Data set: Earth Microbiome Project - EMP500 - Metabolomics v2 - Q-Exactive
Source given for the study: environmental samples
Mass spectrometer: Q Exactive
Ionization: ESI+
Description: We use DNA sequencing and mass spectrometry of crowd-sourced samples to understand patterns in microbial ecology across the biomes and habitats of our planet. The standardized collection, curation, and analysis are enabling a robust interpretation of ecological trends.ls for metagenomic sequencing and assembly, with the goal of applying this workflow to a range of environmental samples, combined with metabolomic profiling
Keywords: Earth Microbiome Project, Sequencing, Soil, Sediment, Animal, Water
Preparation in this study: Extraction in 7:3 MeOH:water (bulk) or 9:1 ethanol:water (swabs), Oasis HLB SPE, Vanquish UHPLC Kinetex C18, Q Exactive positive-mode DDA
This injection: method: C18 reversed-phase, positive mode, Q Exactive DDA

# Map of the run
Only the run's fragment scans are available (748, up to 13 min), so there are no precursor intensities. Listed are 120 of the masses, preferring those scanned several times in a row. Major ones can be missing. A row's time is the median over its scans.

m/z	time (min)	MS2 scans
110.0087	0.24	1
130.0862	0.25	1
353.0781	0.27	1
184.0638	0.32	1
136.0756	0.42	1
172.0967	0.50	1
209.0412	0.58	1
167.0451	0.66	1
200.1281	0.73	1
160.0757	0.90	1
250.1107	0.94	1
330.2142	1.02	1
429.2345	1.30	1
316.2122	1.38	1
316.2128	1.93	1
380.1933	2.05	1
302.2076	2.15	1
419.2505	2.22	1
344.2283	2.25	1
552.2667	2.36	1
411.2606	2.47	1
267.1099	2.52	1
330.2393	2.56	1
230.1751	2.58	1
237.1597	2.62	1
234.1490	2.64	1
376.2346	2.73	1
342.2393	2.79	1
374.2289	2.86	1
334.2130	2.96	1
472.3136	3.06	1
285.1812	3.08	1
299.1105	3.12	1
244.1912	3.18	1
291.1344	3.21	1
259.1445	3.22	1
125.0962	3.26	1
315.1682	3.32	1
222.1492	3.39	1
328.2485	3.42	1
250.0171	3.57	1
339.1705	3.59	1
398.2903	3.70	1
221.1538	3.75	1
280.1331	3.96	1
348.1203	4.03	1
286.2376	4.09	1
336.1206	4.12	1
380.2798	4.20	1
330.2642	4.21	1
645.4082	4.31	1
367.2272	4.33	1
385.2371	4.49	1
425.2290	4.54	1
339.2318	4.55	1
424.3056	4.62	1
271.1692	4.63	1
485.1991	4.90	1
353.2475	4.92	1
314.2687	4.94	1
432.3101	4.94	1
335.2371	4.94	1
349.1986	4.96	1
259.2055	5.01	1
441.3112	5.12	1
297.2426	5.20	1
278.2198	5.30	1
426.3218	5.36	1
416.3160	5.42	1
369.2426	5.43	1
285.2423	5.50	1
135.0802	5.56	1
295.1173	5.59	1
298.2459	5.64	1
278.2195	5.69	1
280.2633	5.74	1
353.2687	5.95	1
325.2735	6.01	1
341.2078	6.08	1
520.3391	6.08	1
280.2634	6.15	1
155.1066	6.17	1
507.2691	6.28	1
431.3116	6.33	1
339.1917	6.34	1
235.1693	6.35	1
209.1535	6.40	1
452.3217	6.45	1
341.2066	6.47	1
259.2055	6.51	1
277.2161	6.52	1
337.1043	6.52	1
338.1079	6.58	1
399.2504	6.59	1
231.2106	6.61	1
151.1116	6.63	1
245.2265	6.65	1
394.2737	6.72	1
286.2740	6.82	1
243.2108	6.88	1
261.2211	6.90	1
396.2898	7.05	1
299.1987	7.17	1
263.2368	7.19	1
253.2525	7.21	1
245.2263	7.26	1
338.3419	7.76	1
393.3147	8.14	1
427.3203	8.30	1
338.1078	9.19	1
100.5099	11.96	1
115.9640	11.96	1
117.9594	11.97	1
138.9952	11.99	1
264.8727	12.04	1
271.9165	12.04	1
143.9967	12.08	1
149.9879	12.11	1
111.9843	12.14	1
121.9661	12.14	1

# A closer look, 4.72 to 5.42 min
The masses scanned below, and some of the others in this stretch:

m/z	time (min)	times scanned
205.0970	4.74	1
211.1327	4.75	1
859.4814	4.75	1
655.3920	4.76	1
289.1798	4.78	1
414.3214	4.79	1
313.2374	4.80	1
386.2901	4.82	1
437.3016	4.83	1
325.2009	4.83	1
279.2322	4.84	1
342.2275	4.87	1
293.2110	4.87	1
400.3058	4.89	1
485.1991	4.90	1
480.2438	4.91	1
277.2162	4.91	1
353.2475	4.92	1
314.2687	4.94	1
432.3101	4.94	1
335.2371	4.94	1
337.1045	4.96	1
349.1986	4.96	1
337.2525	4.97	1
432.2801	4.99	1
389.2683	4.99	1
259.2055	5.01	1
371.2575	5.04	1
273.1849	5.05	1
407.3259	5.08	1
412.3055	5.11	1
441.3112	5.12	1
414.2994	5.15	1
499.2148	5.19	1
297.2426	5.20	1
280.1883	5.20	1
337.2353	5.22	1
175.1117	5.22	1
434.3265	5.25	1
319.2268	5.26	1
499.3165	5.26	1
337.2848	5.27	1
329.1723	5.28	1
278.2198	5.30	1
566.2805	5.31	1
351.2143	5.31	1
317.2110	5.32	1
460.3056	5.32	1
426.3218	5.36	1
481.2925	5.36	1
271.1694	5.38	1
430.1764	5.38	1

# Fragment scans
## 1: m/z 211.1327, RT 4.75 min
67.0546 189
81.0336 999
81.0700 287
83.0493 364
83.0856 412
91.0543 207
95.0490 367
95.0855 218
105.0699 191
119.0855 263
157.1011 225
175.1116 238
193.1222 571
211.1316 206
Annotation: Composition C12H19O3+; not identified further. Confidence 1.00.
Annotated peaks:
  67.0546 = C5H7+
  81.0336 = C5H5O+
  81.0700 = C6H9+
  83.0493 = C5H7O+
  83.0856 = C6H11+
  91.0543 = C7H7+
  95.0490 = C6H7O+
  95.0855 = C7H11+
  105.0699 = C8H9+
  119.0855 = C9H11+ (C3H8O3 lost)
  157.1011 = C12H13+ (3 H2O lost)
  175.1116 = C12H15O+ (2 H2O lost)
  193.1222 = C12H17O2+ (H2O lost)
  211.1316 = C12H19O3+ (precursor)

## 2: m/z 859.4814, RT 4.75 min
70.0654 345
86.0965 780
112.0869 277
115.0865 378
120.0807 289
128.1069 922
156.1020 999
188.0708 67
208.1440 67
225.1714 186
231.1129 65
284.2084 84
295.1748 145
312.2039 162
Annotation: [M+H]+ of C44H62N10O8; a weak lead is Malpinin A, CC=C(NC(=O)C(Cc1ccccc1)NC(=O)C(CC(C)C)NC(=O)C(CCCNC(=N)N)NC(=O)C(CC(C)C)NC(C)=O)C(=O)NC(Cc1c[nH]c2ccccc12)C(=O)O or something close to it. Confidence 0.52. Class: Carboxylic acids and derivatives.
Annotated peaks:
  70.0654 = C4H8N+
  86.0965 = C5H12N+
  112.0869 = C5H10N3+
  115.0865 = C5H11N2O+
  120.0807 = C8H10N+
  128.1069 = C7H14NO+
  156.1020 = C8H14NO2+
  188.0708 = C11H10NO2+
  208.1440 = C11H18N3O+
  225.1714 = C11H21N4O+
  231.1129 = C13H15N2O2+
  284.2084 = C13H26N5O2+
  295.1748 = C13H27O7+
  312.2039 = C14H26N5O3+
Ranked candidates for C44H62N10O8 [M+H]+:
  Malpinin A, CC=C(NC(=O)C(Cc1ccccc1)NC(=O)C(CC(C)C)NC(=O)C(CCCNC(=N)N)NC(=O)C(CC(C)C)NC(C)=O)C(=O)NC(Cc1c[nH]c2ccccc12)C(=O)O: 0.39
  not listed: 0.61

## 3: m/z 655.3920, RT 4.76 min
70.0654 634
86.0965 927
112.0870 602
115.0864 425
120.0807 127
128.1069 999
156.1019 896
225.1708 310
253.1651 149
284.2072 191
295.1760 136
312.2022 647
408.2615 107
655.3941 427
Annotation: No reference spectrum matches. No confident formula. Small ions: 156.1019 C8H14NO2+, 128.1069 C7H14NO+, 120.0807 C8H10N+, 115.0864 C5H11N2O+, 112.0870 C5H10N3+, 86.0965 C5H12N+, 70.0654 C4H8N+. Often a marker: 86.0965 (leucine or isoleucine immonium), 70.0654 (proline immonium); isomers are possible.

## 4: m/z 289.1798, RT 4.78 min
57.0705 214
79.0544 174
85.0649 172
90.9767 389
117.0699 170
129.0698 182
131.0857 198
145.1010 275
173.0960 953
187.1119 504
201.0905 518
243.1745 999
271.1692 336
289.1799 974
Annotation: Composition C18H25O3+; not identified further. Confidence 1.00.
Annotated peaks:
  57.0705 = C4H9+
  79.0544 = C6H7+
  85.0649 = C5H9O+
  117.0699 = C9H9+
  129.0698 = C10H9+
  131.0857 = C10H11+
  145.1010 = C11H13+
  173.0960 = C12H13O+
  187.1119 = C13H15O+
  201.0905 = C13H13O2+ (C5H12O lost)
  243.1745 = C17H23O+ (CH2O2 lost)
  271.1692 = C18H23O2+ (H2O lost)
  289.1799 = C18H25O3+ (precursor)

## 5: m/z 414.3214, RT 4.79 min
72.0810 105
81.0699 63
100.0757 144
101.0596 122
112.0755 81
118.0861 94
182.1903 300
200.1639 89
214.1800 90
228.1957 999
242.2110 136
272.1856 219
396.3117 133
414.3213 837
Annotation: C23H44NO5+; most likely C23H44NO5 as [M]+. No structure assigned. Confidence 0.77.
Annotated peaks:
  72.0810 = C4H10N+
  81.0699 = C6H9+
  100.0757 = C5H10NO+
  101.0596 = C5H9O2+
  112.0755 = C6H10NO+
  118.0861 = C5H12NO2+
  182.1903 = C12H24N+
  200.1639 = C11H22NO2+
  214.1800 = C12H24NO2+
  228.1957 = C13H26NO2+
  242.2110 = C14H28NO2+
  272.1856 = C14H26NO4+
  396.3117 = C23H42NO4+ (H2O lost)
  414.3213 = C23H44NO5+ (precursor)

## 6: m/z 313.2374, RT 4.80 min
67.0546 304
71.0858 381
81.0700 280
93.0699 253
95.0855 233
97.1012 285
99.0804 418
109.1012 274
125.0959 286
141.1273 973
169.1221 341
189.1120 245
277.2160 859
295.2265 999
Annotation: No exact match. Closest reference: FA 18:2;O3 ([M+H-H2O]+ 311.2217), shifted by +2.0157 (+H2). Ion formula C18H33O4+. Treat the relationship as a lead only.
Annotated peaks:
  67.0546 = C5H7+
  71.0858 = C5H11+
  81.0700 = C6H9+
  93.0699 = C7H9+
  95.0855 = C7H11+
  97.1012 = C7H13+
  99.0804 = C6H11O+
  109.1012 = C8H13+
  125.0959 = C8H13O+
  277.2160 = C18H29O2+ (2 H2O lost)
  295.2265 = C18H31O3+ (H2O lost)

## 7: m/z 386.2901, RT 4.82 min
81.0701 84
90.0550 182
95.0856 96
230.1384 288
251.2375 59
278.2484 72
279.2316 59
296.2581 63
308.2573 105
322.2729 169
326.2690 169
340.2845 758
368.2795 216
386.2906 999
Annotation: Composition C21H40NO5+; not identified further. Confidence 0.98.
Annotated peaks:
  81.0701 = C6H9+
  90.0550 = C3H8NO2+
  95.0856 = C7H11+
  230.1384 = C11H20NO4+
  251.2375 = C17H31O+
  278.2484 = C18H32NO+
  279.2316 = C18H31O2+
  296.2581 = C18H34NO2+ (C3H6O3 lost)
  326.2690 = C19H36NO3+ (C2H4O2 lost)
  340.2845 = C20H38NO3+ (CH2O2 lost)
  368.2795 = C21H38NO4+ (H2O lost)
  386.2906 = C21H40NO5+ (precursor)

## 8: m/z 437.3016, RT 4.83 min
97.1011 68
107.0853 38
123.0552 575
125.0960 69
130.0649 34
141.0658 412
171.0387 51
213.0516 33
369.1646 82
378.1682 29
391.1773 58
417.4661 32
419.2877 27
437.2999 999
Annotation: Best ion formula, uncertain: C24H41N2O5+. A better scan would help confirm this. Confidence 0.70.
Annotated peaks:
  97.1011 = C7H13+
  107.0853 = C8H11+
  123.0552 = C6H7N2O+
  125.0960 = C8H13O+
  130.0649 = C9H8N+
  141.0658 = C6H9N2O2+
  437.2999 = C24H41N2O5+ (precursor)

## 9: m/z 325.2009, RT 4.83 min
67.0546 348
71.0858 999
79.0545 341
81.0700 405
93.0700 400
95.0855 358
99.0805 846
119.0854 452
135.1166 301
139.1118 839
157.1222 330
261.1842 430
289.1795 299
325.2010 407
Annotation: Composition C18H29O5+; not identified further. Confidence 0.99.
Annotated peaks:
  67.0546 = C5H7+
  71.0858 = C5H11+
  79.0545 = C6H7+
  81.0700 = C6H9+
  93.0700 = C7H9+
  95.0855 = C7H11+
  99.0805 = C6H11O+
  119.0854 = C9H11+
  135.1166 = C10H15+
  139.1118 = C9H15O+
  157.1222 = C9H17O2+
  261.1842 = C17H25O2+ (CH2O2 + H2O lost)
  289.1795 = C18H25O3+ (2 H2O lost)
  325.2010 = C18H29O5+ (precursor)

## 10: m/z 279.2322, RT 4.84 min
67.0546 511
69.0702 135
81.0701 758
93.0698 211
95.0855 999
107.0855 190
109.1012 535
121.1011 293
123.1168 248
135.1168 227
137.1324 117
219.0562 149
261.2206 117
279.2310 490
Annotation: Composition C18H31O2+; not identified further. Confidence 1.00. Class: Fatty Acyls.
Annotated peaks:
  67.0546 = C5H7+
  69.0702 = C5H9+
  81.0701 = C6H9+
  93.0698 = C7H9+
  95.0855 = C7H11+
  107.0855 = C8H11+
  109.1012 = C8H13+
  121.1011 = C9H13+
  123.1168 = C9H15+
  135.1168 = C10H15+
  137.1324 = C10H17+
  261.2206 = C18H29O+ (H2O lost)
  279.2310 = C18H31O2+ (precursor)

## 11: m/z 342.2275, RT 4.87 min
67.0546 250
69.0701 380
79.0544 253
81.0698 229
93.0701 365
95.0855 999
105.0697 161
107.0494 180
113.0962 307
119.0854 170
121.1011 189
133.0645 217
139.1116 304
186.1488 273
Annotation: Composition C18H32NO5+; not identified further. Confidence 1.00.
Annotated peaks:
  67.0546 = C5H7+
  69.0701 = C5H9+
  79.0544 = C6H7+
  81.0698 = C6H9+
  93.0701 = C7H9+
  95.0855 = C7H11+
  105.0697 = C8H9+
  107.0494 = C7H7O+
  113.0962 = C7H13O+
  119.0854 = C9H11+
  121.1011 = C9H13+
  133.0645 = C9H9O+
  139.1116 = C9H15O+
  186.1488 = C10H20NO2+

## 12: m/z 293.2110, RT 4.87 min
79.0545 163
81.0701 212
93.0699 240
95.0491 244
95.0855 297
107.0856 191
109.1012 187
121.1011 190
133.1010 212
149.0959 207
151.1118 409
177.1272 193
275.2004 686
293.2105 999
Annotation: Composition C18H29O3+; not identified further. Confidence 1.00.
Annotated peaks:
  79.0545 = C6H7+
  81.0701 = C6H9+
  93.0699 = C7H9+
  95.0491 = C6H7O+
  95.0855 = C7H11+
  107.0856 = C8H11+
  109.1012 = C8H13+
  121.1011 = C9H13+
  133.1010 = C10H13+
  149.0959 = C10H13O+
  151.1118 = C10H15O+
  177.1272 = C12H17O+
  275.2004 = C18H27O2+ (H2O lost)
  293.2105 = C18H29O3+ (precursor)

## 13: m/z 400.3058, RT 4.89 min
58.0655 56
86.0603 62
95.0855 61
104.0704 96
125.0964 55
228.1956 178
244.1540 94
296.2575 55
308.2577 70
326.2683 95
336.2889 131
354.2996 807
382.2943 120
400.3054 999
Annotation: Composition C22H42NO5+; not identified further. Confidence 0.98. Class: Carboxylic acids and derivatives.
Annotated peaks:
  58.0655 = C3H8N+
  86.0603 = C4H8NO+
  95.0855 = C7H11+
  104.0704 = C4H10NO2+
  125.0964 = C8H13O+
  228.1956 = C13H26NO2+
  244.1540 = C12H22NO4+
  296.2575 = C18H34NO2+
  308.2577 = C19H34NO2+ (C3H8O3 lost)
  326.2683 = C19H36NO3+ (C3H6O2 lost)
  336.2889 = C21H38NO2+ (CH2O2 + H2O lost)
  354.2996 = C21H40NO3+ (CH2O2 lost)
  382.2943 = C22H40NO4+ (H2O lost)
  400.3054 = C22H42NO5+ (precursor)

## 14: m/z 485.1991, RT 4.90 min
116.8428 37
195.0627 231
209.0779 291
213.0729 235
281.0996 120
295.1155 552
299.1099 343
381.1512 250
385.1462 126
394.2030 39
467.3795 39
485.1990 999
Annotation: C21H34NaO11+; most likely C21H34O11 as [M+Na]+. No structure assigned. Confidence 1.00. Class: Carboxylic acids and derivatives.
Annotated peaks:
  195.0627 = C8H12NaO4+
  209.0779 = C9H14NaO4+
  213.0729 = C8H14NaO5+
  281.0996 = C12H18NaO6+
  295.1155 = C13H20NaO6+
  299.1099 = C12H20NaO7+
  381.1512 = C17H26NaO8+
  385.1462 = C16H26NaO9+
  485.1990 = C21H34NaO11+ (precursor)
Ranked candidates for C21H34O11 [M+Na]+:
  COC(=O)CC(C)OC(=O)CC(C)OC(=O)CC(C)OC(=O)CC(C)OC(=O)CC(C)O (in silico): 0.23
  not listed: 0.77

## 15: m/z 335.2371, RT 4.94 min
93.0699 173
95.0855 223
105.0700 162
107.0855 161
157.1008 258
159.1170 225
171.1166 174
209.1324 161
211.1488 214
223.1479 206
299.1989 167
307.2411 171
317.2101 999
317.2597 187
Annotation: Best ion formula, uncertain: C24H31O+. Possibly formed in the source. Confidence 0.79.
Annotated peaks:
  93.0699 = C7H9+
  95.0855 = C7H11+
  105.0700 = C8H9+
  107.0855 = C8H11+
  157.1008 = C12H13+
  159.1170 = C12H15+
  171.1166 = C13H15+
  209.1324 = C16H17+
  211.1488 = C16H19+
  223.1479 = C17H19+
  307.2411 = C23H31+ (CO lost)

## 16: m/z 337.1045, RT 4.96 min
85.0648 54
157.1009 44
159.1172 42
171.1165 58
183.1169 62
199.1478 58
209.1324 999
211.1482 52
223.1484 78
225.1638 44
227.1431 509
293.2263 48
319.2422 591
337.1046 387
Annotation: Best ion formula, uncertain: C18H18NaO5+. A better scan would help confirm this.

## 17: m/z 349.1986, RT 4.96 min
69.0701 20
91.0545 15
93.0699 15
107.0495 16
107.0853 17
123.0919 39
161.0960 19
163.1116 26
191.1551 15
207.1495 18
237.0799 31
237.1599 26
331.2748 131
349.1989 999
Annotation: Best ion formula, uncertain: C18H30NaO5+. A better scan would help confirm this.

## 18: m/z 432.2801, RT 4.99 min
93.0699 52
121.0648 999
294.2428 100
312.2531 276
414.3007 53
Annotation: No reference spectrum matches. No confident formula. Small ions: 121.0648 C8H9O+, 93.0699 C7H9+.

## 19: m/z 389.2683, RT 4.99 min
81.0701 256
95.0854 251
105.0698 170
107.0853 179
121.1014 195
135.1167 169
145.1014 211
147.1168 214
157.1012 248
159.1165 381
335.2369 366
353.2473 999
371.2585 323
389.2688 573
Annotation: C24H37O4+; most likely C24H40O6 as [M+H-2H2O]+. No structure assigned. Confidence 0.81. Class: Steroids and steroid derivatives.
Annotated peaks:
  81.0701 = C6H9+
  95.0854 = C7H11+
  105.0698 = C8H9+
  107.0853 = C8H11+
  121.1014 = C9H13+
  135.1167 = C10H15+
  145.1014 = C11H13+
  147.1168 = C11H15+
  157.1012 = C12H13+
  159.1165 = C12H15+
  335.2369 = C24H31O+ (3 H2O lost)
  353.2473 = C24H33O2+ (2 H2O lost)
  371.2585 = C24H35O3+ (H2O lost)
  389.2688 = C24H37O4+ (precursor)
Ranked candidates:
  3beta,7alpha,12alpha-Trihydroxychol-5-en-24-oic Acid, CC(CCC(=O)O)C1CCC2C3C(O)C=C4CC(O)CCC4(C)C3CC(O)C12C as [M+H-H2O]+: 0.11
  CC(CCC(=O)O)C1CCC2C3C(O)C(O)C4CC(O)CCC4(C)C3CC(O)C12C as [M+H-2H2O]+: 0.05
  CC(CCC(=O)O)C1CCC2C3C(=O)C(O)C4CC(O)CCC4(C)C3CCC12C as [M+H-H2O]+: 0.04
  not listed: 0.80

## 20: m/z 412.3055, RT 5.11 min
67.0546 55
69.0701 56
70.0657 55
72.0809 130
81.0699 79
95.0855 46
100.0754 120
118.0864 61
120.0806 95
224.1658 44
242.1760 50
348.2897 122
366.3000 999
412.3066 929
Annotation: C23H42NO5+; most likely C23H41NO5 as [M+H]+. No structure assigned. Confidence 0.87.
Annotated peaks:
  67.0546 = C5H7+
  69.0701 = C5H9+
  70.0657 = C4H8N+
  72.0809 = C4H10N+
  81.0699 = C6H9+
  95.0855 = C7H11+
  100.0754 = C5H10NO+
  118.0864 = C5H12NO2+
  120.0806 = C8H10N+
  242.1760 = C13H24NO3+
  348.2897 = C22H38NO2+ (CH2O2 + H2O lost)
  366.3000 = C22H40NO3+ (CH2O2 lost)
  412.3066 = C23H42NO5+ (precursor)

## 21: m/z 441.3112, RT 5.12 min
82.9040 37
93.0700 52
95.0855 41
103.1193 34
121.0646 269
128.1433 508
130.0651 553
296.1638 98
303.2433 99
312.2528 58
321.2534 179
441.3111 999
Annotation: Best ion formula, uncertain: C27H41N2O3+. Confidence 0.77.
Annotated peaks:
  93.0700 = C7H9+
  95.0855 = C7H11+
  121.0646 = C8H9O+
  128.1433 = C8H18N+
  130.0651 = C9H8N+
  296.1638 = C19H22NO2+
  303.2433 = C19H31N2O+
  312.2528 = C18H34NO3+
  321.2534 = C19H33N2O2+
  441.3111 = C27H41N2O3+ (precursor)

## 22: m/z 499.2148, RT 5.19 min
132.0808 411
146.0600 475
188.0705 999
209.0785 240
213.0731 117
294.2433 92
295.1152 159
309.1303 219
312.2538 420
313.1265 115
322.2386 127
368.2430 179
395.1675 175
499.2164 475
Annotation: Composition C22H36NaO11+; not identified further. A better scan would help confirm this. Much of the strong signal is not assigned to this ion.

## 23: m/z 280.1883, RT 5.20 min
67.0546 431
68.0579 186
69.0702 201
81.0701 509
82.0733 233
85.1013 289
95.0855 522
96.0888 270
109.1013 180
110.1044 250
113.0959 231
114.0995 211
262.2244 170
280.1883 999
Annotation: C14H27NNaO3+; most likely C14H27NO3 as [M+Na]+. No structure assigned. Another ion of the same compound would help confirm this. Confidence 0.92.
Annotated peaks:
  67.0546 = C5H7+
  69.0702 = C5H9+
  81.0701 = C6H9+
  85.1013 = C6H13+
  95.0855 = C7H11+
  109.1013 = C8H13+
  113.0959 = C7H13O+
  280.1883 = C14H27NNaO3+ (precursor)

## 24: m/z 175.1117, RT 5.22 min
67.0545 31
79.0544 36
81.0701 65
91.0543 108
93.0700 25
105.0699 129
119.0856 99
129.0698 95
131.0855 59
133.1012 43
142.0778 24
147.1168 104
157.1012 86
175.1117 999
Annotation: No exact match. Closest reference: 3-(2-methylpropyl)-3a,4,5,6-tetrahydro-2-benzofuran-1(3h)-one, CC(C)CC1OC(=O)C2=CCCCC21 ([M+H-H2O]+ 177.1274), shifted by -2.0157 (-H2). Ion formula C12H15O+. The formula is firmer than the structure.
Annotated peaks:
  67.0545 = C5H7+
  79.0544 = C6H7+ (C6H8O lost)
  81.0701 = C6H9+ (C6H6O lost)
  91.0543 = C7H7+ (C5H8O lost)
  93.0700 = C7H9+ (C5H6O lost)
  105.0699 = C8H9+ (C4H6O lost)
  119.0856 = C9H11+ (C3H4O lost)
  129.0698 = C10H9+ (C2H6O lost)
  131.0855 = C10H11+ (C2H4O lost)
  133.1012 = C10H13+ (C2H2O lost)
  142.0778 = C11H10+•
  147.1168 = C11H15+ (CO lost)
  157.1012 = C12H13+ (H2O lost)
  175.1117 = C12H15O+ (precursor)

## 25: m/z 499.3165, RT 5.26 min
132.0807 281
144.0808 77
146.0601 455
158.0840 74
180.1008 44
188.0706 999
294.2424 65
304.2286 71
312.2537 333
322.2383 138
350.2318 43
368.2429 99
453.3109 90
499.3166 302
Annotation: C29H43N2O5+; most likely C29H42N2O5 as [M+H]+. No structure assigned. Confidence 0.92.
Annotated peaks:
  132.0807 = C9H10N+
  144.0808 = C10H10N+
  146.0601 = C9H8NO+
  188.0706 = C11H10NO2+
  294.2424 = C18H32NO2+
  312.2537 = C18H34NO3+
  322.2383 = C19H32NO3+
  350.2318 = C20H32NO4+
  368.2429 = C20H34NO5+
  453.3109 = C28H41N2O3+ (CH2O2 lost)
  499.3166 = C29H43N2O5+ (precursor)

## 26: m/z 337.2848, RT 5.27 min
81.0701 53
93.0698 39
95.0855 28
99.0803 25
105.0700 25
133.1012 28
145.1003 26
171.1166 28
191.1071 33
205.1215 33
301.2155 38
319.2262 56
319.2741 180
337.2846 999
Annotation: Best ion formula, uncertain: C20H37N2O2+. Confidence 0.89.
Annotated peaks:
  81.0701 = C6H9+
  93.0698 = C7H9+
  95.0855 = C7H11+
  99.0803 = C6H11O+
  105.0700 = C8H9+
  133.1012 = C10H13+
  145.1003 = C11H13+
  171.1166 = C13H15+
  319.2741 = C20H35N2O+ (H2O lost)
  337.2846 = C20H37N2O2+ (precursor)

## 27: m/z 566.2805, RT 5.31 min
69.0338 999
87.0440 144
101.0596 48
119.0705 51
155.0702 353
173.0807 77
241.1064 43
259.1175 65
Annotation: C25H44NO13+; most likely C25H40O13 as [M+NH4]+. No structure assigned. Confidence 0.99. Class: Carboxylic acids and derivatives.
Annotated peaks:
  69.0338 = C4H5O+
  87.0440 = C4H7O2+
  101.0596 = C5H9O2+
  119.0705 = C5H11O3+
  155.0702 = C8H11O3+
  173.0807 = C8H13O4+
  241.1064 = C12H17O5+
  259.1175 = C12H19O6+
Ranked candidates for C25H40O13 [M+NH4]+:
  COC(=O)CC(C)OC(=O)CC(C)OC(=O)CC(C)OC(=O)CC(C)OC(=O)CC(C)OC(=O)CC(C)O (in silico): 0.20
  not listed: 0.80

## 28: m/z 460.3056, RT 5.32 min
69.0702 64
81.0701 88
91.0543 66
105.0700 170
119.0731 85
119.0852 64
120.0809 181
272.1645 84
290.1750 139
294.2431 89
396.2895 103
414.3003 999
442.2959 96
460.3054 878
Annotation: Composition C27H42NO5+; not identified further. Confidence 0.99.
Annotated peaks:
  69.0702 = C5H9+
  81.0701 = C6H9+
  91.0543 = C7H7+
  105.0700 = C8H9+
  119.0852 = C9H11+
  120.0809 = C8H10N+
  272.1645 = C17H22NO2+
  290.1750 = C17H24NO3+
  294.2431 = C18H32NO2+
  396.2895 = C26H38NO2+ (CH2O2 + H2O lost)
  414.3003 = C26H40NO3+ (CH2O2 lost)
  442.2959 = C27H40NO4+ (H2O lost)
  460.3054 = C27H42NO5+ (precursor)

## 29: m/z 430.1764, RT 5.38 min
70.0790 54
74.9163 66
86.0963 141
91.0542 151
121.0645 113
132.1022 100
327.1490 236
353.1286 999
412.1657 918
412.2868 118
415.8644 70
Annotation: Best ion formula, uncertain: C25H24N3O4+. Confidence 0.81.
Annotated peaks:
  86.0963 = C5H12N+
  91.0542 = C7H7+
  121.0645 = C8H9O+
  132.1022 = C6H14NO2+
  327.1490 = C22H19N2O+
  353.1286 = C23H17N2O2+ (C2H7NO2 lost)
  412.1657 = C25H22N3O3+ (H2O lost)

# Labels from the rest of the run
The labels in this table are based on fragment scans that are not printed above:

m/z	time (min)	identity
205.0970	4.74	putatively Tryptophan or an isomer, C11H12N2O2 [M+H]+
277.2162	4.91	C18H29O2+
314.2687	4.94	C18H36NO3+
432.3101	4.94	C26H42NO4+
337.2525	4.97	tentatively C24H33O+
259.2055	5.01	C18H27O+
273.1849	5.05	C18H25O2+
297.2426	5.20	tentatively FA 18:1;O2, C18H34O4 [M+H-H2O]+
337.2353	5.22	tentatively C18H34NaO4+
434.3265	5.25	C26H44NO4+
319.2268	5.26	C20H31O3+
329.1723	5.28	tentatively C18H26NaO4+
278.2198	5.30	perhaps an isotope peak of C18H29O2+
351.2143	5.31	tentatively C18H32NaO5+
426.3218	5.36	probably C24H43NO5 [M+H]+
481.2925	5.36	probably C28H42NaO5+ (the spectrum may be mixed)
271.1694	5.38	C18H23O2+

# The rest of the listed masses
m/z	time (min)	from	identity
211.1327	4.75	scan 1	C12H19O3+
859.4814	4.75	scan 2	tentatively Malpinin A or an isomer, C44H62N10O8 [M+H]+
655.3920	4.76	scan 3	unassigned
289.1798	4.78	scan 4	C18H25O3+
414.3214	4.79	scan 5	probably C23H44NO5 [M]+
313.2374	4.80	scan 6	C18H33O4+
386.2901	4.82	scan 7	C21H40NO5+
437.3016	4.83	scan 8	tentatively C24H41N2O5+
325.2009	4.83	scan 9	C18H29O5+
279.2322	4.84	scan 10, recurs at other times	C18H31O2+ (perhaps background, or a peak's tail)
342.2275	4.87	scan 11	C18H32NO5+
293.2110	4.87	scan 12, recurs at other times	C18H29O3+ (perhaps background, or a peak's tail)
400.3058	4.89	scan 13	C22H42NO5+
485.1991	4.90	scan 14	probably C21H34O11 [M+Na]+
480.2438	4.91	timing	probably [M+NH4]+ of the molecule that gives 485.1991 (C21H34O11)
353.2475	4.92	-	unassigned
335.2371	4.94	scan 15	tentatively C24H31O+
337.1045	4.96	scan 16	tentatively C18H18NaO5+
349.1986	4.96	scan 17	tentatively C18H30NaO5+
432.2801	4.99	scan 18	unassigned
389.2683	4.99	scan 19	probably C24H40O6 [M+H-2H2O]+
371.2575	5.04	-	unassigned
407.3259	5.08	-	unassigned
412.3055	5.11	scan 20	probably C23H41NO5 [M+H]+
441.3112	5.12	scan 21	tentatively C27H41N2O3+
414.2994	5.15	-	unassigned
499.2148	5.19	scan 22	probably C22H36NaO11+ (the spectrum may be mixed)
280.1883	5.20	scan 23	probably C14H27NO3 [M+Na]+
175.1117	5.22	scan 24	C12H15O+
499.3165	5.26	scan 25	probably C29H42N2O5 [M+H]+
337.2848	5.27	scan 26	tentatively C20H37N2O2+
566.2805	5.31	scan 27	probably C25H40O13 [M+NH4]+
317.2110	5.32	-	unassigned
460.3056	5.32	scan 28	C27H42NO5+
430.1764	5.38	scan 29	tentatively C25H24N3O4+

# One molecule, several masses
- At 4.90 min, 2 masses probably come from one molecule, C21H34O11: 485.1991 [M+Na]+ and 480.2438 [M+NH4]+.